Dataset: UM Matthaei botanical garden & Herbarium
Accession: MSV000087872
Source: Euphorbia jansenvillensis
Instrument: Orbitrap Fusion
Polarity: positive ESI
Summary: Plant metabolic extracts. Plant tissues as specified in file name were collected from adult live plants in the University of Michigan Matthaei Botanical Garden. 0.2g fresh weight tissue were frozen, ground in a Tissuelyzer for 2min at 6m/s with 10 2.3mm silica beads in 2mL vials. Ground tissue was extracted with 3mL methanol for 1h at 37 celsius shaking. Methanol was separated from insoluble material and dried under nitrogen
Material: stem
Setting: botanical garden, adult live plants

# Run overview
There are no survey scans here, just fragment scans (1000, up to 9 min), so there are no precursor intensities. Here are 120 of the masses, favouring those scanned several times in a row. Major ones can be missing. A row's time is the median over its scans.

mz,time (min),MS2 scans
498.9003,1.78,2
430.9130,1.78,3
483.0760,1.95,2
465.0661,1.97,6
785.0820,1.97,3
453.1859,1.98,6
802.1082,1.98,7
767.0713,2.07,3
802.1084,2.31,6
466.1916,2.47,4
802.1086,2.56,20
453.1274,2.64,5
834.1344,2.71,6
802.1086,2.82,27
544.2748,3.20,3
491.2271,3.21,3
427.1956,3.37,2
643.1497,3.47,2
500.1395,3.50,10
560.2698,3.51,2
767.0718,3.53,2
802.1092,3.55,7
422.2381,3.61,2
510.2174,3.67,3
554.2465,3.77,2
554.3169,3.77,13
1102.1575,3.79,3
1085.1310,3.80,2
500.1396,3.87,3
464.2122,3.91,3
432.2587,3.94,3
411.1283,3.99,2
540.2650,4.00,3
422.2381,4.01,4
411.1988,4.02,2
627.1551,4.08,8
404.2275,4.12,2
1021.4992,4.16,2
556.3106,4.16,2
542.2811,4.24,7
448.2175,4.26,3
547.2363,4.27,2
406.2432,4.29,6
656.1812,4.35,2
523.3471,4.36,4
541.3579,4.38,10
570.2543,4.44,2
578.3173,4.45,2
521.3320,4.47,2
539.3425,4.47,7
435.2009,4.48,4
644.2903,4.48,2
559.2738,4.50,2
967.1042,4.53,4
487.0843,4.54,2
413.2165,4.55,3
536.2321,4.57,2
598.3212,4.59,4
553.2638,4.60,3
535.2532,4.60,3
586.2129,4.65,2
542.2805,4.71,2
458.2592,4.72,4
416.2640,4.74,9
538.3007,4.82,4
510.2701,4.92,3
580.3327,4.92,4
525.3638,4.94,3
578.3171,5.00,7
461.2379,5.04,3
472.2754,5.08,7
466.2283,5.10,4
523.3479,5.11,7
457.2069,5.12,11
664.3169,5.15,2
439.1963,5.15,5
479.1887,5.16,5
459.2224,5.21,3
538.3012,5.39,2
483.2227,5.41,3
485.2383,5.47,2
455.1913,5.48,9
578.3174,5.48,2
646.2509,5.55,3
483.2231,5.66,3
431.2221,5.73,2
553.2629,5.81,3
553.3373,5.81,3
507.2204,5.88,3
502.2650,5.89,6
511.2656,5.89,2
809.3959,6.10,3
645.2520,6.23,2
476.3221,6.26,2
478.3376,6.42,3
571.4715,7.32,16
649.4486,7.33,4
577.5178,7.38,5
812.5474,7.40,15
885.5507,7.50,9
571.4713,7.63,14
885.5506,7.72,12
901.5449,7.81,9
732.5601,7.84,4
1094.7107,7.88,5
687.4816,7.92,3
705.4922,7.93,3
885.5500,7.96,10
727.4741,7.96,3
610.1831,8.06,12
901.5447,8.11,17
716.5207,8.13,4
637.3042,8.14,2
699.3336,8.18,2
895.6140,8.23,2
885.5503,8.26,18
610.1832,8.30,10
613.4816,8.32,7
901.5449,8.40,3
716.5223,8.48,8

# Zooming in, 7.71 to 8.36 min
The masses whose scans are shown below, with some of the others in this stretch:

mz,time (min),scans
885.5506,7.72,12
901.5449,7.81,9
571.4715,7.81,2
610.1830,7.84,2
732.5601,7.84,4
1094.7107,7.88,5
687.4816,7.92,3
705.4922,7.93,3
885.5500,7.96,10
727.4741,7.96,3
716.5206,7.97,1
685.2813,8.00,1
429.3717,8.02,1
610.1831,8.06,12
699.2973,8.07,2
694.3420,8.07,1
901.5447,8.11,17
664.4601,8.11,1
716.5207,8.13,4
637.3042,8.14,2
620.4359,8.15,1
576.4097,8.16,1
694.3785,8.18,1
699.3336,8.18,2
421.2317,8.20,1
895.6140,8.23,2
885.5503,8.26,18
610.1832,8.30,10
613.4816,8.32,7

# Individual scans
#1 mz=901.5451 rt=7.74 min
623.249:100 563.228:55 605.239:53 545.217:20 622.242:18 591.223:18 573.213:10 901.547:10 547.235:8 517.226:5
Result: Best ion formula, uncertain: C55H73N4O7+. Confidence 0.64.
Annotated peaks: 901.547 = C55H73N4O7+ precursor; 623.249 = C35H35N4O7+; 622.242 = C35H34N4O7+•; 605.239 = C35H33N4O6+; 591.223 = C34H31N4O6+; 573.213 = C34H29N4O5+; 563.228 = C33H31N4O5+; 545.217 = C33H29N4O4+
Structure candidates for C55H72N4O7 [M+H]+, most likely first: C=CC1=C(C)C2=NC1=CC1=NC(=C(CC)C1=CO)C=c1[nH]c3c(c1C)C(=O)C(O)(C(=O)OC)C=3C1=NC(=C2)C(C)C1CCC(=O)OCC=C(C)CCCC(C)CCCC(C)CCCC(C)C, p=50%; something else, p=50%

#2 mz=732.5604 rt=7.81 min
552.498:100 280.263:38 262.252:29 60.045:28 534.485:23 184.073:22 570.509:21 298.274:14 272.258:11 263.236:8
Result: Ion C40H78NO10+, likely [M+H]+ of C40H77NO10; structure open. Confidence 0.98. Class: Sphingolipids.
Annotated peaks: 570.509 = C34H68NO5+; 552.498 = C34H66NO4+; 298.274 = C18H36NO2+; 280.263 = C18H34NO+; 272.258 = C16H34NO2+; 263.236 = C18H31O+; 262.252 = C18H32N+; 60.045 = C2H6NO+

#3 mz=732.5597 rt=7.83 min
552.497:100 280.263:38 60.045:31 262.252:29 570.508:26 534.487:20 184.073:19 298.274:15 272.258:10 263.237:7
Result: Ion C40H78NO10+, likely [M+H]+ of C40H77NO10; structure open. Confidence 0.99.
Annotated peaks: 570.508 = C34H68NO5+; 552.497 = C34H66NO4+; 534.487 = C34H64NO3+; 298.274 = C18H36NO2+; 280.263 = C18H34NO+; 272.258 = C16H34NO2+; 263.237 = C18H31O+; 262.252 = C18H32N+; 60.045 = C2H6NO+

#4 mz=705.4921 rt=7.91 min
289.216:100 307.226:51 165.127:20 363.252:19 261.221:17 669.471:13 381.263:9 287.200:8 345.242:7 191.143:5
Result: Best formula C41H68O9 as [M+H]+; not identified further.
Annotated peaks: 669.471 = C41H65O7+ loss of 2 H2O; 381.263 = C22H37O5+; 363.252 = C22H35O4+; 345.242 = C22H33O3+; 307.226 = C19H31O3+; 289.216 = C19H29O2+; 287.200 = C19H27O2+; 261.221 = C18H29O+; 191.143 = C13H19O+; 165.127 = C11H17O+

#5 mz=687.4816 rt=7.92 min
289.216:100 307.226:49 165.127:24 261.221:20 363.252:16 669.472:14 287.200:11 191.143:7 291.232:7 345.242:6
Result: Elutes with scan 4, and together they fit one molecule, C41H68O9, as [M+H]+ there and [M+H-H2O]+ here. The ion is then C41H67O8+.
Annotated peaks: 669.472 = C41H65O7+ loss of H2O; 363.252 = C22H35O4+; 345.242 = C22H33O3+; 307.226 = C19H31O3+; 291.232 = C19H31O2+; 289.216 = C19H29O2+; 287.200 = C19H27O2+; 261.221 = C18H29O+; 191.143 = C13H19O+; 165.127 = C11H17O+

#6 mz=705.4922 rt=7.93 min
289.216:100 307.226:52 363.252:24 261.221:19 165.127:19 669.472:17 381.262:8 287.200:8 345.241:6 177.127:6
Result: Best formula C41H68O9 as [M+H]+; not identified further.
Annotated peaks: 669.472 = C41H65O7+ loss of 2 H2O; 381.262 = C22H37O5+; 363.252 = C22H35O4+; 345.241 = C22H33O3+; 307.226 = C19H31O3+; 289.216 = C19H29O2+; 287.200 = C19H27O2+; 261.221 = C18H29O+; 177.127 = C12H17O+; 165.127 = C11H17O+

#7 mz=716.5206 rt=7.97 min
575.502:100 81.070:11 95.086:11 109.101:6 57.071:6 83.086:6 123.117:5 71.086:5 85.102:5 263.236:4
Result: Fragments are those of a phosphatidylethanolamine. Mass fits PE 34:2, C39H74NO8P, as [M+H]+.
Annotated peaks: 575.502 = C37H67O4+; 123.117 = C9H15+; 109.101 = C8H13+; 95.086 = C7H11+; 85.102 = C6H13+; 83.086 = C6H11+; 81.070 = C6H9+; 71.086 = C5H11+; 57.071 = C4H9+

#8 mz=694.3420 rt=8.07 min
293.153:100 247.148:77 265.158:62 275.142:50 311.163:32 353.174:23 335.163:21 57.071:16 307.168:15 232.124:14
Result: Candidate ion formulas, none certain: C35H52NO13+, score 0.41.

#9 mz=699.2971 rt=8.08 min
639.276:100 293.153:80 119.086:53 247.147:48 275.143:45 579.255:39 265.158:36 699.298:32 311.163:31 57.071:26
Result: Mass differences fit C2H4O2 to 639.276. Low-mass fragments fit 119.086 C9H11+.

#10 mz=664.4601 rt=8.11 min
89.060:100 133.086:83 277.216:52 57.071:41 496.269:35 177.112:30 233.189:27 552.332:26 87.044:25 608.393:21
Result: Ion C34H66NO11+, likely [M+NH4]+ of C34H62O11; structure open. Confidence 0.97.
Annotated peaks: 277.216 = C18H29O2+; 233.189 = C16H25O+; 177.112 = C8H17O4+; 133.086 = C6H13O3+; 89.060 = C4H9O2+; 87.044 = C4H7O2+; 57.071 = C4H9+
Structure candidates for C34H62O11 [M+NH4]+, most likely first: Oxtoxynol-10, CC(C)(C)CC(C)(C)c1ccc(OCCOCCOCCOCCOCCOCCOCCOCCOCCOCCO)cc1, p=48%; CCCCCCCCc1ccc(OCCOCCOCCOCCOCCOCCOCCOCCOCCOCCO)cc1, p=10%; something else, p=42%

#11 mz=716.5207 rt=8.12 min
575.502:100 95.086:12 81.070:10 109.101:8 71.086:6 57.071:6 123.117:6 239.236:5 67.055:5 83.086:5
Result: phosphatidylethanolamine; PE 34:2; C39H74NO8P; [M+H]+.
Annotated peaks: 575.502 = C37H67O4+; 239.236 = C16H31O+; 123.117 = C9H15+; 109.101 = C8H13+; 95.086 = C7H11+; 83.086 = C6H11+; 81.070 = C6H9+; 71.086 = C5H11+; 67.055 = C5H7+; 57.071 = C4H9+

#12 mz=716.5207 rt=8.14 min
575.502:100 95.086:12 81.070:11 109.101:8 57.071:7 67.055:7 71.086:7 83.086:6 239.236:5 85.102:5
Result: Fragments are those of a phosphatidylethanolamine. Mass fits PE 34:2, C39H74NO8P, as [M+H]+. Sum composition; the individual chains are not resolved.
Annotated peaks: 575.502 = C37H67O4+; 239.236 = C16H31O+; 109.101 = C8H13+; 95.086 = C7H11+; 85.102 = C6H13+; 83.086 = C6H11+; 81.070 = C6H9+; 71.086 = C5H11+; 67.055 = C5H7+; 57.071 = C4H9+

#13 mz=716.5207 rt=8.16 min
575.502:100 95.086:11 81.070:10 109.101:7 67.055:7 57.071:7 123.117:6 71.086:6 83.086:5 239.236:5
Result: Level 3: PE 34:2 | C39H74NO8P | [M+H]+. Only the total of carbons and double bonds is known.
Annotated peaks: 575.502 = C37H67O4+; 239.236 = C16H31O+; 123.117 = C9H15+; 109.101 = C8H13+; 95.086 = C7H11+; 83.086 = C6H11+; 81.070 = C6H9+; 71.086 = C5H11+; 67.055 = C5H7+; 57.071 = C4H9+

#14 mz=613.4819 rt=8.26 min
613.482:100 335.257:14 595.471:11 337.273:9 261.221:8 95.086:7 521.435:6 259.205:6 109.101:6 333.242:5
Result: Ion formula C39H65O5+; adduct and structure open. Confidence 1.00. Class: Glycerolipids.
Annotated peaks: 613.482 = C39H65O5+ precursor; 595.471 = C39H63O4+ loss of H2O; 521.435 = C36H57O2+ loss of C3H8O3; 337.273 = C21H37O3+; 335.257 = C21H35O3+; 333.242 = C21H33O3+; 261.221 = C18H29O+; 259.205 = C18H27O+; 109.101 = C8H13+; 95.086 = C7H11+

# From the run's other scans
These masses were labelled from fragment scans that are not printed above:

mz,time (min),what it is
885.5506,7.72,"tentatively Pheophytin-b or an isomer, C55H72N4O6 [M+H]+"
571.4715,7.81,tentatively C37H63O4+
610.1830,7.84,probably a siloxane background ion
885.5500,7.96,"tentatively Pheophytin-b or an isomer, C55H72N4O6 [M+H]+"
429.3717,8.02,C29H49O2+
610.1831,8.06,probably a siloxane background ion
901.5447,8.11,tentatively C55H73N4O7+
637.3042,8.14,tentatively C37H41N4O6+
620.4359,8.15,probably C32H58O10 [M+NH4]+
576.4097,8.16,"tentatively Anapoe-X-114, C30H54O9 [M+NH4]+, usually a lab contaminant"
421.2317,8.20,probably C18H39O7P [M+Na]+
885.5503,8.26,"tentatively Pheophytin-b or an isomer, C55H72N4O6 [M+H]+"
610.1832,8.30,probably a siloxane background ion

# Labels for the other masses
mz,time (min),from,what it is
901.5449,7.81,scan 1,tentatively C55H73N4O7+
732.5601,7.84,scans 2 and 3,probably C40H77NO10 [M+H]+
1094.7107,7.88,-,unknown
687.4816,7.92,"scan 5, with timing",probably [M+H-H2O]+ of the molecule that gives 705.4922 (C41H68O9)
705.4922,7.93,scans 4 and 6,probably C41H68O9 [M+H]+
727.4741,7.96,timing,probably [M+Na]+ of the molecule that gives 705.4922 (C41H68O9)
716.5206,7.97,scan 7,"PE 34:2, C39H74NO8P [M+H]+"
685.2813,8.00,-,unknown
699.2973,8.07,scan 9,unknown
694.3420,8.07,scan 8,unknown
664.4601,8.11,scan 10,probably C34H62O11 [M+NH4]+
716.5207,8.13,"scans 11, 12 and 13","PE 34:2, C39H74NO8P [M+H]+"
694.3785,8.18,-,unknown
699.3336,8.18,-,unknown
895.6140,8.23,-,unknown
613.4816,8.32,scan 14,C39H65O5+

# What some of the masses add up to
- At 7.93 min, 3 masses probably come from one molecule, C41H68O9: 705.4922 [M+H]+, 727.4741 [M+Na]+ and 687.4816 [M+H-H2O]+.